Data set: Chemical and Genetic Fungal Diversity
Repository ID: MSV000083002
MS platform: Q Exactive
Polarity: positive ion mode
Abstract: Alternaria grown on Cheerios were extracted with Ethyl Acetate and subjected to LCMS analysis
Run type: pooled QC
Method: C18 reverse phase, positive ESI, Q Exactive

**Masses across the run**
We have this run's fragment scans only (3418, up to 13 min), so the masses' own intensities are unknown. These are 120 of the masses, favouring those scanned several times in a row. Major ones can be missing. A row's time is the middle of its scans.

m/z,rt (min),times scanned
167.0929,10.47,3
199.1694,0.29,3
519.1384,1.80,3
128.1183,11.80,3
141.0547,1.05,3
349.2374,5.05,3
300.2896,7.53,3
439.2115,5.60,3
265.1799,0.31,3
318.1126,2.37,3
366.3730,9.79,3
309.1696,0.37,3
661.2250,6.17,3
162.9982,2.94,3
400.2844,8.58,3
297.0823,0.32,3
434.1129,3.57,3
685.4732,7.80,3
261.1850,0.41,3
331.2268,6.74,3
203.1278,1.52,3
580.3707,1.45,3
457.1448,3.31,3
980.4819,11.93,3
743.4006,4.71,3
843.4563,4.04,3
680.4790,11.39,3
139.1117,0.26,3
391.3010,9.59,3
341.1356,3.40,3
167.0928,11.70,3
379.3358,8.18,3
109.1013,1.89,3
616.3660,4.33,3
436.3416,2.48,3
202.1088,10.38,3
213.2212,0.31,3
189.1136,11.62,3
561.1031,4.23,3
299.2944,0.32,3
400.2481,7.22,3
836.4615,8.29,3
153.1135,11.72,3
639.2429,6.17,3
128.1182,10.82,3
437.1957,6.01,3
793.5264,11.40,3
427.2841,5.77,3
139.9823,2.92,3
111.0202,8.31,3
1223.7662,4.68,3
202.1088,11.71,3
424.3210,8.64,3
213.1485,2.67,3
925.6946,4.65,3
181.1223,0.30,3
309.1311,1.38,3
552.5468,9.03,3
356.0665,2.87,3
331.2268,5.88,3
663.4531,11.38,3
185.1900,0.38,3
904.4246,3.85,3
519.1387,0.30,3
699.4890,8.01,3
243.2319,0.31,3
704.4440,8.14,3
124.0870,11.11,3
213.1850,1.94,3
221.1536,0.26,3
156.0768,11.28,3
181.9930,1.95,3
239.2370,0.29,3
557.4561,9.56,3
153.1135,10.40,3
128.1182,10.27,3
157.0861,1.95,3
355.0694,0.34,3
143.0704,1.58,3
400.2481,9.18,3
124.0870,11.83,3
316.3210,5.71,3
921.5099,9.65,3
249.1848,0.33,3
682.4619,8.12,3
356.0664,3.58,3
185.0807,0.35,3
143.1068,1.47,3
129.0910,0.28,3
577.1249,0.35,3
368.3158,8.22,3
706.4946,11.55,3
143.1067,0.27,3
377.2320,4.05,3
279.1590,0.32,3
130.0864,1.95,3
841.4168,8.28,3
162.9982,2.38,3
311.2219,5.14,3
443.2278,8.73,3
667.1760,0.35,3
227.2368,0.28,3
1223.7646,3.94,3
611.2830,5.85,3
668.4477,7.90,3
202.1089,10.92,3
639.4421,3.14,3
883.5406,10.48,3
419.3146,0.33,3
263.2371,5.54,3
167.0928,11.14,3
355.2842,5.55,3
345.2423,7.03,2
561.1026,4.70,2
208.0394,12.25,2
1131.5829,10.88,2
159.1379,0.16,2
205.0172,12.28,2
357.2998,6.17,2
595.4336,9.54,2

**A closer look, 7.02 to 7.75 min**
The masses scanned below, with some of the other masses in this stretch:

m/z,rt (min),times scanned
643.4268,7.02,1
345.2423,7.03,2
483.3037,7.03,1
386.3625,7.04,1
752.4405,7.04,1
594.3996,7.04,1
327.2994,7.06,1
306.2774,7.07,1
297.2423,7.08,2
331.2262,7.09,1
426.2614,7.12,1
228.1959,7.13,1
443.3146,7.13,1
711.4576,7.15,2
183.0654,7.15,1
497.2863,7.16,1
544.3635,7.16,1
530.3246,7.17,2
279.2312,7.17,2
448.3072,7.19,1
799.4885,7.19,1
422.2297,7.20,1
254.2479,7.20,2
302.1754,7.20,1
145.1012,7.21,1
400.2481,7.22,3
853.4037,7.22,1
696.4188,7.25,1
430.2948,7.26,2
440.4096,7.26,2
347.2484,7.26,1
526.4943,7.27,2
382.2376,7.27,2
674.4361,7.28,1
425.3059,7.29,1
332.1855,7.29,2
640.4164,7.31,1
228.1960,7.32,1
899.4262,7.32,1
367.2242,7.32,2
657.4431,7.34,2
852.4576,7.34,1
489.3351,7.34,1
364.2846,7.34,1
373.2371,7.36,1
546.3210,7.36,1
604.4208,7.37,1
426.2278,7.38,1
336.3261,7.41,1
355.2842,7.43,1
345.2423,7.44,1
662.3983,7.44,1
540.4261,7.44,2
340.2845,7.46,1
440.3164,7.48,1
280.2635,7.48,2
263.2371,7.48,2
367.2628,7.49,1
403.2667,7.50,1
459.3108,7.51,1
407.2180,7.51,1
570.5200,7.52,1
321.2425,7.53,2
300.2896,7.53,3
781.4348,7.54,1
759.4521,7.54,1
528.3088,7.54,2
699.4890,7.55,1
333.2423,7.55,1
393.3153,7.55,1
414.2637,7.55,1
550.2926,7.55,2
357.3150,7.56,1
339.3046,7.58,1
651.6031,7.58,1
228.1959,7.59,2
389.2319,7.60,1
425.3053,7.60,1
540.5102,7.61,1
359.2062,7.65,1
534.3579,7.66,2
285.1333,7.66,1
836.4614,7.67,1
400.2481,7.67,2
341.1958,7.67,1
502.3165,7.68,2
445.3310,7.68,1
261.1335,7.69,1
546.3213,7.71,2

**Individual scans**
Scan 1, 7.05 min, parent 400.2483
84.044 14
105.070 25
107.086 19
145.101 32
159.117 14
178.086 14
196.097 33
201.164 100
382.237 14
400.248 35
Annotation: Level 3: C24H33NO4 | [M+H]+ | Altersetin or isomer | C(=CC=CC)C1C=CC2CC(C)CCC2C1(C)C(O)=C1C(=O)C(C(C)O)N=C1O The spectrum does not separate it from CC=CC=CC1C=CC2CC(C)CCC2C1(C)C(=O)c1c(O)[nH]c(C(C)O)c1O.
Peak formulas, by exact mass: 400.248 precursor; 382.237 C24H32NO3+; 201.164 C15H21+; 196.097 C10H14NO3+; 178.086 C10H12NO2+; 159.117 C12H15+; 145.101 C11H13+; 107.086 C8H11+; 105.070 C8H9+; 84.044 C4H6NO+

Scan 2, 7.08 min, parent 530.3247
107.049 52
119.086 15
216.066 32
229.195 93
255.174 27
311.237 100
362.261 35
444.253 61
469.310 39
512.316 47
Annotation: C34H44NO4+; most likely C34H43NO4 as [M+H]+. No structure assigned. Estimated probability 0.96.
Peak formulas, by exact mass: 512.316 C34H42NO3+; 469.310 C33H41O2+; 444.253 C29H34NO3+; 362.261 C26H34O+•; 311.237 C22H31O+; 255.174 C18H23O+; 229.195 C17H25+; 216.066 C12H10NO3+; 119.086 C9H11+; 107.049 C7H7O+

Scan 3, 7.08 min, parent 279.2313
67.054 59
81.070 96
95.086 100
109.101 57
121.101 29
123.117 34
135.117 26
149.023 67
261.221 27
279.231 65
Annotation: The ion is C18H31O2+. Estimated probability 1.00. Class: Fatty Acyls. Possibly formed in the source.
Peak formulas, by exact mass: 279.231 precursor; 261.221 C18H29O+; 135.117 C10H15+; 123.117 C9H15+; 109.101 C8H13+; 95.086 C7H11+; 81.070 C6H9+; 67.054 C5H7+

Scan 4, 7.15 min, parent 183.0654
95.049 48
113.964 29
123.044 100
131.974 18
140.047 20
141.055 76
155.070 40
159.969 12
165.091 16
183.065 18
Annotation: Tentatively Syringaldehyde, COc1cc(C=O)cc(OC)c1O or a related isomer (C9H10O4, [M+H]+). Estimated probability 0.55.
Candidates for C9H10O4 [M+H]+, with the chance of each: Syringaldehyde, COc1cc(C=O)cc(OC)c1O 0.26; 3,4-Dimethoxy-5-hydroxybenzaldehyde, COc1cc(C=O)cc(O)c1OC 0.10; 4-Hydroxy-2,6-dimethoxybenzaldehyde, COc1cc(O)cc(OC)c1C=O 0.06; none of these 0.58
Peak formulas, by exact mass: 183.065 precursor; 155.070 C8H11O3+; 141.055 C7H9O3+; 140.047 C7H8O3+•; 123.044 C7H7O2+; 95.049 C6H7O+

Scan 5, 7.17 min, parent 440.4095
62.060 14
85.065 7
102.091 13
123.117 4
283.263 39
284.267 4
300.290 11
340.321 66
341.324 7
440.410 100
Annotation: C27H54NO3+; most likely C27H53NO3 as [M+H]+. No structure assigned. Estimated probability 0.98. Class: Fatty Acyls.
Candidates for C27H53NO3 [M+H]+, with the chance of each: CCCCCCCCCCCCCCCC(=O)OCCN1C(C)(C)CC(O)CC1(C)C (in silico) 0.20; none of these 0.80
Peak formulas, by exact mass: 440.410 precursor; 340.321 C21H42NO2+; 300.290 C18H38NO2+; 283.263 C18H35O2+; 123.117 C9H15+; 102.091 C5H12NO+; 85.065 C5H9O+; 62.060 C2H8NO+

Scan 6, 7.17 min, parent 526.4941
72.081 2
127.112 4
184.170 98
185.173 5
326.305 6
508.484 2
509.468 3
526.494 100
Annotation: C31H64N3O3+; most likely C31H63N3O3 as [M+H]+. No structure assigned. Estimated probability 0.70.
Candidates for C31H63N3O3 [M+H]+, with the chance of each: CCCCCCCC(=O)NCCCNCCCCNC(=O)CCCCCCCCCCCCCCCO (in silico) 0.06; CCCCCCCCCCCCCC(O)CC(=O)NCCCCNCCCNC(=O)CCCCCCC (in silico) 0.04; none of these 0.90
Peak formulas, by exact mass: 526.494 precursor; 326.305 C20H40NO2+; 184.170 C11H22NO+; 127.112 C8H15O+

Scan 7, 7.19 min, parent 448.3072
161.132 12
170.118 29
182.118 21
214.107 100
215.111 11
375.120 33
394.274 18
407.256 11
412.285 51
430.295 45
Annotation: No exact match. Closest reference: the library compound, CCC(C)c1c(O)c(C(=O)C2C3C(C)CC(C)CC3C=CC2C2(C)OC2C)c(O)n1C ([M+H]+ 430.2952), shifted by +18.0106 (+H2O). That gives C26H42NO5+. The link is tentative.
Peak formulas, by exact mass: 430.295 C26H40NO4+; 412.285 C26H38NO3+; 394.274 C26H36NO2+; 214.107 C10H16NO4+; 182.118 C10H16NO2+; 170.118 C9H16NO2+; 161.132 C12H17+

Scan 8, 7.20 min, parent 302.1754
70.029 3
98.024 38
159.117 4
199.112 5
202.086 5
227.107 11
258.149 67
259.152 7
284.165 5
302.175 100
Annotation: The ion is C18H24NO3+. Estimated probability 0.99.
Peak formulas, by exact mass: 302.175 precursor; 284.165 C18H22NO2+; 258.149 C16H20NO2+; 227.107 C15H15O2+; 202.086 C12H12NO2+; 199.112 C14H15O+; 159.117 C12H15+; 98.024 C4H4NO2+; 70.029 C3H4NO+

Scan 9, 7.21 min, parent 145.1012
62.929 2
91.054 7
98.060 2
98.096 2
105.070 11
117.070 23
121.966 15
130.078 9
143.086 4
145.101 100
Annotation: The ion is C11H13+. Estimated probability 1.00.
Peak formulas, by exact mass: 145.101 precursor; 130.078 C10H10+•; 117.070 C9H9+; 105.070 C8H9+; 91.054 C7H7+

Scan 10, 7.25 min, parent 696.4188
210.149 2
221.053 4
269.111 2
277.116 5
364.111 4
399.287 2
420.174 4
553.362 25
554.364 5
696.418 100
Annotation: C37H59N3NaO8+; most likely C37H59N3O8 as [M+Na]+. No structure assigned. Estimated probability 0.93. Class: Peptidomimetics.
Candidates for C37H59N3O8 [M+Na]+, with the chance of each: Fusaristatin B, C=C1NC(=O)C(C)C(CCC(C)C(=O)C=CC(C)=CCCC(C)CCCCCC)OC(=O)C(CCCC(=O)O)NC(=O)C(C)CNC1=O 0.49; none of these 0.51
Peak formulas, by exact mass: 696.418 precursor; 553.362 C31H50N2NaO5+; 420.174 C18H27N3NaO7+; 277.116 C12H18N2NaO4+; 269.111 C10H18N2NaO5+; 221.053 C8H10N2NaO4+; 210.149 C12H20NO2+

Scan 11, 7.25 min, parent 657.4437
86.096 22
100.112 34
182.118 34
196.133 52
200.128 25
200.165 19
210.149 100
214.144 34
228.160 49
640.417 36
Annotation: C33H61N4O9+; most likely C33H57N3O9 as [M+NH4]+. No structure assigned. Estimated probability 0.99. Class: Peptidomimetics.
Candidates for C33H57N3O9 [M+NH4]+, with the chance of each: Enniatin B, CC(C)C1OC(=O)C(C(C)C)N(C)C(=O)C(C(C)C)OC(=O)C(C(C)C)N(C)C(=O)C(C(C)C)OC(=O)C(C(C)C)N(C)C1=O 0.13; CCC(C)C1C(=O)OC(C(C)C)C(=O)N(C)C(C(C)C)C(=O)OC(C(C)C)C(=O)N(C)C(CC)C(=O)OC(C(C)C)C(=O)N1C (in silico) 0.04; CCC(C)C1C(=O)OC(C(C)C)C(=O)N(C)C(C(C)CC)C(=O)OC(C(C)C)C(=O)N(C)C(C)C(=O)OC(C(C)C)C(=O)N1C 0.04; none of these 0.79
Peak formulas, by exact mass: 640.417 C33H58N3O9+; 228.160 C12H22NO3+; 214.144 C11H20NO3+; 210.149 C12H20NO2+; 200.165 C11H22NO2+; 200.128 C10H18NO3+; 196.133 C11H18NO2+; 182.118 C10H16NO2+; 100.112 C6H14N+; 86.096 C5H12N+

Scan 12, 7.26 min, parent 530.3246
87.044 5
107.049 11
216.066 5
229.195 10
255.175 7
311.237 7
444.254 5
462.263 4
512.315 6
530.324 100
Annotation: C34H44NO4+; most likely C34H43NO4 as [M+H]+. No structure assigned. Estimated probability 0.95.
Peak formulas, by exact mass: 530.324 precursor; 512.315 C34H42NO3+; 462.263 C29H36NO4+; 444.254 C29H34NO3+; 311.237 C22H31O+; 255.175 C18H23O+; 229.195 C17H25+; 216.066 C12H10NO3+; 107.049 C7H7O+; 87.044 C4H7O2+

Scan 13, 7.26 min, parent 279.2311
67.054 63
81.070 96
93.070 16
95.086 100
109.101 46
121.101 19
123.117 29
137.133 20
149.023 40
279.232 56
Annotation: The ion is C18H31O2+. Estimated probability 1.00. Class: Fatty Acyls.
Peak formulas, by exact mass: 279.232 precursor; 137.133 C10H17+; 123.117 C9H15+; 109.101 C8H13+; 95.086 C7H11+; 93.070 C7H9+; 81.070 C6H9+; 67.054 C5H7+

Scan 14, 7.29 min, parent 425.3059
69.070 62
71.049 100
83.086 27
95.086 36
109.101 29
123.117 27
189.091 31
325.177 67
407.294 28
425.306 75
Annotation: The ion is C28H41O3+. Estimated probability 1.00. Class: Steroids and steroid derivatives.
Peak formulas, by exact mass: 425.306 precursor; 407.294 C28H39O2+; 189.091 C12H13O2+; 123.117 C9H15+; 109.101 C8H13+; 95.086 C7H11+; 83.086 C6H11+; 71.049 C4H7O+; 69.070 C5H9+

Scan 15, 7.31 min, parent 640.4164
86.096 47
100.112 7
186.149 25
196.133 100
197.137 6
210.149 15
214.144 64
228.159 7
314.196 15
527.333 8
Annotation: Elutes with scan 11, and together they fit one molecule, C33H57N3O9, as [M+NH4]+ there and [M+H]+ here. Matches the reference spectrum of Enniatin B. Formula C33H57N3O9, ion [M+H]+, structure CC(C)C1OC(=O)C(C(C)C)N(C)C(=O)C(C(C)C)OC(=O)C(C(C)C)N(C)C(=O)C(C(C)C)OC(=O)C(C(C)C)N(C)C1=O. (Organic acids and derivatives / Peptidomimetics).
Peak formulas, by exact mass: 527.333 C27H47N2O8+; 314.196 C16H28NO5+; 214.144 C11H20NO3+; 196.133 C11H18NO2+; 186.149 C10H20NO2+; 86.096 C5H12N+

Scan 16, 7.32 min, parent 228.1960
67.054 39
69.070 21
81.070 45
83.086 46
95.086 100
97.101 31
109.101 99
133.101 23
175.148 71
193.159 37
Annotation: The ion is C13H26NO2+. Estimated probability 1.00. Class: Fatty Acyls.
Peak formulas, by exact mass: 193.159 C13H21O+; 175.148 C13H19+; 133.101 C10H13+; 109.101 C8H13+; 97.101 C7H13+; 95.086 C7H11+; 83.086 C6H11+; 81.070 C6H9+; 69.070 C5H9+; 67.054 C5H7+

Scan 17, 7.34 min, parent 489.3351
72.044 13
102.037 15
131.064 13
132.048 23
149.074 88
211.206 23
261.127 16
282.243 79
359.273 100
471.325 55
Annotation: C25H49N2O5S+; most likely C25H48N2O5S as [M+H]+. No structure assigned. Estimated probability 0.99. Class: Fatty Acyls.
Candidates for C25H48N2O5S [M+H]+, with the chance of each: CCCCCCCCCCCCCC(=O)SCCNC(=O)CCNC(=O)C(O)C(C)(C)CO (in silico) 0.12; none of these 0.88
Peak formulas, by exact mass: 471.325 C25H47N2O4S+; 359.273 C19H39N2O2S+; 282.243 C17H32NO2+; 211.206 C14H27O+; 149.074 C5H13N2OS+; 132.048 C5H10NOS+; 131.064 C5H11N2S+; 102.037 C4H8NS+; 72.044 C3H6NO+

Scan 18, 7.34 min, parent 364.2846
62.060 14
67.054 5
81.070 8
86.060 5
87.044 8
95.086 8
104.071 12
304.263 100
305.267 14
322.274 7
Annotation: The ion is C22H38NO3+. Estimated probability 0.99.
Candidates for C22H37NO3 [M+H]+, with the chance of each: CCC=CCC=CCC=CCCCCCCCC(=O)NCCOC(C)=O (in silico) 0.10; none of these 0.90
Peak formulas, by exact mass: 322.274 C20H36NO2+; 304.263 C20H34NO+; 104.071 C4H10NO2+; 95.086 C7H11+; 87.044 C4H7O2+; 86.060 C4H8NO+; 81.070 C6H9+; 67.054 C5H7+; 62.060 C2H8NO+

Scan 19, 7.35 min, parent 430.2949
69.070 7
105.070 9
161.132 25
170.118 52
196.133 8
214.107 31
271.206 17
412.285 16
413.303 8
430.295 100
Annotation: Level 3: C26H39NO4 | [M+H]+ | CCC(C)c1c(O)c(C(=O)C2C3C(C)CC(C)CC3C=CC2C2(C)OC2C)c(O)n1C or isomer.
Peak formulas, by exact mass: 430.295 precursor; 412.285 C26H38NO3+; 214.107 C10H16NO4+; 196.133 C11H18NO2+; 170.118 C9H16NO2+; 161.132 C12H17+; 105.070 C8H9+; 69.070 C5H9+

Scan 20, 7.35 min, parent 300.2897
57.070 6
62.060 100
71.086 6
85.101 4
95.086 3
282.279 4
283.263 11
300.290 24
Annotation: C18H37NO2, seen as [M+H]+. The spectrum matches Palmitoylethanolamide, CCCCCCCCCCCCCCCC(=O)NCCO (MSI level 2). Chain, branch and double-bond positions are not determined. (Organic acids and derivatives / Carboximidic acids and derivatives).
Peak formulas, by exact mass: 300.290 precursor; 283.263 C18H35O2+; 282.279 C18H36NO+; 95.086 C7H11+; 85.101 C6H13+; 71.086 C5H11+; 62.060 C2H8NO+; 57.070 C4H9+

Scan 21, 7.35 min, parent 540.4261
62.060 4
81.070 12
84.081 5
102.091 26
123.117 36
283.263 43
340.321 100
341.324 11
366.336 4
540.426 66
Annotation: The ion is C31H58NO6+. Estimated probability 0.99. Class: Fatty Acyls.
Peak formulas, by exact mass: 540.426 precursor; 366.336 C23H44NO2+; 340.321 C21H42NO2+; 283.263 C18H35O2+; 123.117 C9H15+; 102.091 C5H12NO+; 84.081 C5H10N+; 81.070 C6H9+

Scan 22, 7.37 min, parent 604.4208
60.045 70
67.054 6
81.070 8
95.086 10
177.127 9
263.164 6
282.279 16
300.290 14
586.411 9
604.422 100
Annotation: Tentative composition C35H58NO7+. Estimated probability 0.61.
Peak formulas, by exact mass: 604.422 precursor; 586.411 C35H56NO6+; 300.290 C18H38NO2+; 282.279 C18H36NO+; 263.164 C16H23O3+; 177.127 C12H17O+; 95.086 C7H11+; 81.070 C6H9+; 67.054 C5H7+; 60.045 C2H6NO+

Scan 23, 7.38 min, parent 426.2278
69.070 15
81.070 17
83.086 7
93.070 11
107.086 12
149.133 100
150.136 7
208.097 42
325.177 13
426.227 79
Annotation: The ion is C25H32NO5+. Estimated probability 0.93.
Peak formulas, by exact mass: 426.227 precursor; 208.097 C11H14NO3+; 149.133 C11H17+; 107.086 C8H11+; 93.070 C7H9+; 83.086 C6H11+; 81.070 C6H9+; 69.070 C5H9+

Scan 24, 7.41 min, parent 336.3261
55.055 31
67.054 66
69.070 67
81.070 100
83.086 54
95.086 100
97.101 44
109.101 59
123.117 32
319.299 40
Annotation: The ion is C22H42NO+. Estimated probability 0.99.
Peak formulas, by exact mass: 319.299 C22H39O+; 123.117 C9H15+; 109.101 C8H13+; 97.101 C7H13+; 95.086 C7H11+; 83.086 C6H11+; 81.070 C6H9+; 69.070 C5H9+; 67.054 C5H7+; 55.055 C4H7+

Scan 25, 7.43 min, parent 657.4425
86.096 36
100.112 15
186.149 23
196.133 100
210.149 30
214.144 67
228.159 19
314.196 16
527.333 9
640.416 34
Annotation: Comes out with scan 15, and together they fit one molecule, C33H57N3O9, as [M+H]+ there and [M+NH4]+ here. That would make the ion C33H61N4O9+.
Candidates for C33H57N3O9 [M+NH4]+, with the chance of each: Enniatin B, CC(C)C1OC(=O)C(C(C)C)N(C)C(=O)C(C(C)C)OC(=O)C(C(C)C)N(C)C(=O)C(C(C)C)OC(=O)C(C(C)C)N(C)C1=O 0.13; CCC(C)C1C(=O)OC(C(C)C)C(=O)N(C)C(C(C)C)C(=O)OC(C(C)C)C(=O)N(C)C(CC)C(=O)OC(C(C)C)C(=O)N1C (in silico) 0.04; CCC(C)C1C(=O)OC(C(C)C)C(=O)N(C)C(C(C)CC)C(=O)OC(C(C)C)C(=O)N(C)C(C)C(=O)OC(C(C)C)C(=O)N1C 0.04; none of these 0.79
Peak formulas, by exact mass: 640.416 C33H58N3O9+; 527.333 C27H47N2O8+; 314.196 C16H28NO5+; 228.159 C12H22NO3+; 214.144 C11H20NO3+; 210.149 C12H20NO2+; 196.133 C11H18NO2+; 186.149 C10H20NO2+; 100.112 C6H14N+; 86.096 C5H12N+

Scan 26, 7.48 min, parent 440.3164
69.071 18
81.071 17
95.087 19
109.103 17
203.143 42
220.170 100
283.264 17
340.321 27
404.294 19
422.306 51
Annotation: The ion is C28H42NO3+. Estimated probability 0.99.
Peak formulas, by exact mass: 422.306 C28H40NO2+; 404.294 C28H38NO+; 283.264 C18H35O2+; 220.170 C14H22NO+; 203.143 C14H19O+

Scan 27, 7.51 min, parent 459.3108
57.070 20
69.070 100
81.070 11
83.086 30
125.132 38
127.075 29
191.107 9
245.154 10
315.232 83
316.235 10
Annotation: The ion is C28H43O5+. Estimated probability 0.98. Class: Prenol lipids.
Peak formulas, by exact mass: 315.232 C21H31O2+; 245.154 C16H21O2+; 191.107 C12H15O2+; 127.075 C7H11O2+; 125.132 C9H17+; 83.086 C6H11+; 81.070 C6H9+; 69.070 C5H9+; 57.070 C4H9+

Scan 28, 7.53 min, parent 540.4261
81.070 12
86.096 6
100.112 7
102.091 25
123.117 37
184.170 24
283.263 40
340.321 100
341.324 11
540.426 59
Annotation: C31H58NO6+; most likely C31H57NO6 as [M+H]+. No structure assigned. Estimated probability 0.92. Class: Fatty Acyls.
Candidates for C31H57NO6 [M+H]+, with the chance of each: CCCCCCCCCCCCCCCC(=O)OCCN1C(C)(C)CC(OC(=O)CCC(=O)O)CC1(C)C (in silico) 0.23; none of these 0.77
Peak formulas, by exact mass: 540.426 precursor; 340.321 C21H42NO2+; 283.263 C18H35O2+; 184.170 C11H22NO+; 123.117 C9H15+; 102.091 C5H12NO+; 100.112 C6H14N+; 86.096 C5H12N+; 81.070 C6H9+

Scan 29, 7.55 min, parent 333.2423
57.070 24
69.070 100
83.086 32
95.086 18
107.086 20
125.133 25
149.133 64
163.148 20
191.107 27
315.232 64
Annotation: C21H33O3+; most likely C21H32O3 as [M+H]+. No structure assigned. Estimated probability 0.82. Class: Prenol lipids.
Candidates for C21H32O3 [M+H]+, with the chance of each: Demethylincisterol A3, CC(C)C(C)C=CC(C)C1CCC2C3=CC(=O)OC3(O)CCC21C 0.33; Camphosterol A, CC(C=CC(C)C1CCC2C3=CC(=O)OC3CCC21C)C(C)CO 0.12; Fusariumin C, CCC(C)C(C)C=CC(C)C1CCC2=C(C(=O)O)C(=O)CCC21C 0.05; Fusosteride A, CC(C)C(C)C=CC(C)C1CCC2=C(CC(=O)O)C(=O)CCC21C 0.05; none of these 0.45
Peak formulas, by exact mass: 315.232 C21H31O2+; 191.107 C12H15O2+; 163.148 C12H19+; 149.133 C11H17+; 125.133 C9H17+; 107.086 C8H11+; 95.086 C7H11+; 83.086 C6H11+; 69.070 C5H9+; 57.070 C4H9+

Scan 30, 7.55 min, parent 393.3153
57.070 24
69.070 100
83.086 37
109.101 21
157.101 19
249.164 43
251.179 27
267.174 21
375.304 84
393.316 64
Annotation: The ion is C28H41O+. Estimated probability 0.97.
Peak formulas, by exact mass: 393.316 precursor; 375.304 C28H39+; 267.174 C19H23O+; 251.179 C19H23+; 249.164 C19H21+; 157.101 C12H13+; 109.101 C8H13+; 83.086 C6H11+; 69.070 C5H9+; 57.070 C4H9+

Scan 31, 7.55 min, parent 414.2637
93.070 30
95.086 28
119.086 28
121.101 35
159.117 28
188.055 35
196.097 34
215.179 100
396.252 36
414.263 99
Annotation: C25H36NO4+; most likely C25H35NO4 as [M+H]+. No structure assigned. Estimated probability 0.94.
Candidates for C25H35NO4 [M+H]+, with the chance of each: Phomasetin, CC=CC=CC1C(C)=CC2CC(C)CCC2C1(C)C(O)=C1C(=O)C(CO)N(C)C1=O 0.48; Coniosetin, CC=CC=CC1C(C)=CC2CC(C)CCC2C1(C)C(O)=C1C(=O)C(C(C)O)N=C1O 0.16; none of these 0.36
Peak formulas, by exact mass: 414.263 precursor; 396.252 C25H34NO3+; 215.179 C16H23+; 196.097 C10H14NO3+; 159.117 C12H15+; 119.086 C9H11+; 95.086 C7H11+; 93.070 C7H9+

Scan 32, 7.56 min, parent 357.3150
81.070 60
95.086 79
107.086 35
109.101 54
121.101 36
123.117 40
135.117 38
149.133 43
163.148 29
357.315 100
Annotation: Level 3: related to the [M+H-2H2O]+ ion of Protopanaxadiol, CC(C)=CCCC(C)(O)C1CCC2(C)C1C(O)CC1C3(C)CCC(O)C(C)(C)C3CCC12C, with -C5H8 (-68.0626 Da). Ion formula C25H41O+. The formula is firmer than the structure.
Peak formulas, by exact mass: 357.315 precursor; 163.148 C12H19+; 149.133 C11H17+; 135.117 C10H15+; 123.117 C9H15+; 109.101 C8H13+; 107.086 C8H11+; 95.086 C7H11+; 81.070 C6H9+

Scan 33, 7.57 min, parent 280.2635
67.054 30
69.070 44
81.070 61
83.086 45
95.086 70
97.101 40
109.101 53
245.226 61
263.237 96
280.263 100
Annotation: The ion is C18H34NO+. Estimated probability 1.00. Class: Fatty Acyls.
Peak formulas, by exact mass: 280.263 precursor; 263.237 C18H31O+; 245.226 C18H29+; 109.101 C8H13+; 97.101 C7H13+; 95.086 C7H11+; 83.086 C6H11+; 81.070 C6H9+; 69.070 C5H9+; 67.054 C5H7+

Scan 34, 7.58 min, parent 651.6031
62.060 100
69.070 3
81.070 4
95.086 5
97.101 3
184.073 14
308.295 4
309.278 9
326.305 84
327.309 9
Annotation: The ion is C40H79N2O4+. Estimated probability 1.00.
Peak formulas, by exact mass: 326.305 C20H40NO2+; 309.278 C20H37O2+; 95.086 C7H11+; 81.070 C6H9+; 62.060 C2H8NO+

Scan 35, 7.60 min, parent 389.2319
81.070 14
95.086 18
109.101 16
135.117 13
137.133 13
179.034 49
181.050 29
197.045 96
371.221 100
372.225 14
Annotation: The ion is C23H33O5+. Estimated probability 0.99.
Peak formulas, by exact mass: 371.221 C23H31O4+; 197.045 C9H9O5+; 181.050 C9H9O4+; 179.034 C9H7O4+; 137.133 C10H17+; 135.117 C10H15+; 109.101 C8H13+; 95.086 C7H11+; 81.070 C6H9+

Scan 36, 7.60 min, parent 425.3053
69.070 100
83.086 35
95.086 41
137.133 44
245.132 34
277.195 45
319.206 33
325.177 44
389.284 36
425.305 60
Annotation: Tentative composition C28H41O3+. Estimated probability 0.81.
Peak formulas, by exact mass: 425.305 precursor; 389.284 C28H37O+; 277.195 C21H25+; 137.133 C10H17+; 95.086 C7H11+; 83.086 C6H11+; 69.070 C5H9+

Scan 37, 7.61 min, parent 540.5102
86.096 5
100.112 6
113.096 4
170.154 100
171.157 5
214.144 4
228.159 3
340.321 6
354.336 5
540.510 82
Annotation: Tentative composition C32H66N3O3+. Estimated probability 0.61.
Peak formulas, by exact mass: 540.510 precursor; 354.336 C22H44NO2+; 340.321 C21H42NO2+; 214.144 C11H20NO3+; 170.154 C10H20NO+; 113.096 C7H13O+; 100.112 C6H14N+; 86.096 C5H12N+

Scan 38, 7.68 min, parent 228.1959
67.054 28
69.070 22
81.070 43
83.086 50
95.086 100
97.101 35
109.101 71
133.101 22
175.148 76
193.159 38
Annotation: The ion is C13H26NO2+. Estimated probability 1.00. Class: Fatty Acyls.
Peak formulas, by exact mass: 193.159 C13H21O+; 175.148 C13H19+; 133.101 C10H13+; 109.101 C8H13+; 97.101 C7H13+; 95.086 C7H11+; 83.086 C6H11+; 81.070 C6H9+; 69.070 C5H9+; 67.054 C5H7+

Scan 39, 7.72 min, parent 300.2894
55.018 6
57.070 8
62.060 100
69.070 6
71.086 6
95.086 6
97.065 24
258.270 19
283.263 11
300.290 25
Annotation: Lipid: NAE 16:0 (C18H37NO2, [M+H]+). Branching and the place of the chain on the backbone are not determined.
Peak formulas, by exact mass: 300.290 precursor; 283.263 C18H35O2+; 97.065 C6H9O+; 95.086 C7H11+; 71.086 C5H11+; 69.070 C5H9+; 62.060 C2H8NO+; 57.070 C4H9+; 55.018 C3H3O+

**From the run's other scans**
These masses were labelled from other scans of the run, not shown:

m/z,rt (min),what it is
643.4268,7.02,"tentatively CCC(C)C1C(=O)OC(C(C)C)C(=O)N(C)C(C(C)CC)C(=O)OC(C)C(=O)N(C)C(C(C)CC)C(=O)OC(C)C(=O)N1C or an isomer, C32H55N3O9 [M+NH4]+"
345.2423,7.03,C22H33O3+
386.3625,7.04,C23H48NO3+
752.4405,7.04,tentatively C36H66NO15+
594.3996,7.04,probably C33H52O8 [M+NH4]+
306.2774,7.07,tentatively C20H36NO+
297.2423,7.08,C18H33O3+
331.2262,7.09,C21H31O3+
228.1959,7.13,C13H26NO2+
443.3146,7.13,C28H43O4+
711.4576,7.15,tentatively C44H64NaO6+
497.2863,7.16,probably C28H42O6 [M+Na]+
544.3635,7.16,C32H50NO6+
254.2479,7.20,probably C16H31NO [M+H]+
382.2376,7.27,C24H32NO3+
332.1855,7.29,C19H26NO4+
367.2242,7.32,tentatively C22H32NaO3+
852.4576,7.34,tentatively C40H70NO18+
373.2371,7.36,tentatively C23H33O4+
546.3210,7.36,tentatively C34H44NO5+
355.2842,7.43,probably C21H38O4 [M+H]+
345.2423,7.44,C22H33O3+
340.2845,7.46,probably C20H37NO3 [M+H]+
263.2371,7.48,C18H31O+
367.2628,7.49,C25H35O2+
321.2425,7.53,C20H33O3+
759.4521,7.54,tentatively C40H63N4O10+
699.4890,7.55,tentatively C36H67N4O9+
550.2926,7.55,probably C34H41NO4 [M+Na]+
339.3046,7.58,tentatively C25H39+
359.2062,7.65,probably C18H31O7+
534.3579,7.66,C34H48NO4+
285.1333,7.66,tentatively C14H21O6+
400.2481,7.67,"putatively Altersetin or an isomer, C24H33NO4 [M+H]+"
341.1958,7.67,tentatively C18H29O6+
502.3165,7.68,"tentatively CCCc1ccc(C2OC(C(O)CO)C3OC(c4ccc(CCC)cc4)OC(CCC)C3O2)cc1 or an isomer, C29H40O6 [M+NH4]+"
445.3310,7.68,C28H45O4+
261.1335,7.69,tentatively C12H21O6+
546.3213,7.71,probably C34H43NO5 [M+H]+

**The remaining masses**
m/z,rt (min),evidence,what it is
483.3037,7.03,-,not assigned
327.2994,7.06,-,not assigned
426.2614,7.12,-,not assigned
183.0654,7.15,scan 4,"tentatively Syringaldehyde or an isomer, C9H10O4 [M+H]+"
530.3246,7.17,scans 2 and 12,probably C34H43NO4 [M+H]+
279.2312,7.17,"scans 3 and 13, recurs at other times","C18H31O2+ (perhaps background, or a peak's tail)"
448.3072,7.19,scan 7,C26H42NO5+
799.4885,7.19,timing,probably [2M+H]+ of the molecule that gives 400.2481 (tentatively Altersetin or an isomer)
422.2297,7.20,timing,probably [M+Na]+ of the molecule that gives 400.2481 (tentatively Altersetin or an isomer)
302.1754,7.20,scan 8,C18H24NO3+
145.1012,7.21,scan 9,C11H13+
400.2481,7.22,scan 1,"tentatively Altersetin or an isomer, C24H33NO4 [M+H]+"
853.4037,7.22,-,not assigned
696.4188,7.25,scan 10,probably C37H59N3O8 [M+Na]+
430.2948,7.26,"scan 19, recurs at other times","tentatively CCC(C)c1c(O)c(C(=O)C2C3C(C)CC(C)CC3C=CC2C2(C)OC2C)c(O)n1C or an isomer, C26H39NO4 [M+H]+ (perhaps background, or a peak's tail)"
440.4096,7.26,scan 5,probably C27H53NO3 [M+H]+
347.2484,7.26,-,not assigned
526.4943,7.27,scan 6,probably C31H63N3O3 [M+H]+
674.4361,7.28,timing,probably [M+H]+ of the molecule that gives 696.4188 (C37H59N3O8)
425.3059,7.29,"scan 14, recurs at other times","C28H41O3+ (perhaps background, or a peak's tail)"
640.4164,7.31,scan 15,"putatively Enniatin B, C33H57N3O9 [M+H]+"
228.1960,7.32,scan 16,C13H26NO2+
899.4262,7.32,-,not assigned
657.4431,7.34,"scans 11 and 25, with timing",probably [M+NH4]+ of the molecule that gives 640.4164 (putatively Enniatin B)
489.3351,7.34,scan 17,probably C25H48N2O5S [M+H]+
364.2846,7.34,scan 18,C22H38NO3+
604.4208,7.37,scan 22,tentatively C35H58NO7+
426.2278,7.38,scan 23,C25H32NO5+
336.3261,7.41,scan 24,C22H42NO+
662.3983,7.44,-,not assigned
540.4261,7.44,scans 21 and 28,probably C31H57NO6 [M+H]+
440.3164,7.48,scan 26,C28H42NO3+
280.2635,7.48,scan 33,C18H34NO+
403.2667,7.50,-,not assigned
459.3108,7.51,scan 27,C28H43O5+
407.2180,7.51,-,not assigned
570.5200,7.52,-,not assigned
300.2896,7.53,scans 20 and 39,"putatively Palmitoylethanolamide or an isomer, C18H37NO2 [M+H]+"
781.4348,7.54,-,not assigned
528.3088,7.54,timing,probably [M+H]+ of the molecule that gives 550.2926 (C34H41NO4)
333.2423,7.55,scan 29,probably C21H32O3 [M+H]+
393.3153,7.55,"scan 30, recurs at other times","C28H41O+ (perhaps background, or a peak's tail)"
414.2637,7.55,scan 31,probably C25H35NO4 [M+H]+
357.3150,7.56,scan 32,C25H41O+
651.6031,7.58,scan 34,C40H79N2O4+
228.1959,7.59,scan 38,C13H26NO2+
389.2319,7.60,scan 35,C23H33O5+
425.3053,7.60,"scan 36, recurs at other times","tentatively C28H41O3+ (perhaps background, or a peak's tail)"
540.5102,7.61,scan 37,tentatively C32H66N3O3+
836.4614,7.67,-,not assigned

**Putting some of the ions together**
- At 7.22 min, 3 masses probably come from one molecule, tentatively Altersetin or an isomer (C24H33NO4): 400.2481 [M+H]+, 422.2297 [M+Na]+ and 799.4885 [2M+H]+.
- At 7.25 min, 2 masses probably come from one molecule, C37H59N3O8: 696.4188 [M+Na]+ and 674.4361 [M+H]+.
- At 7.31 min, 2 masses probably come from one molecule, putatively Enniatin B (C33H57N3O9): 640.4164 [M+H]+ and 657.4431 [M+NH4]+.
- At 7.55 min, 2 masses probably come from one molecule, C34H41NO4: 550.2926 [M+Na]+ and 528.3088 [M+H]+.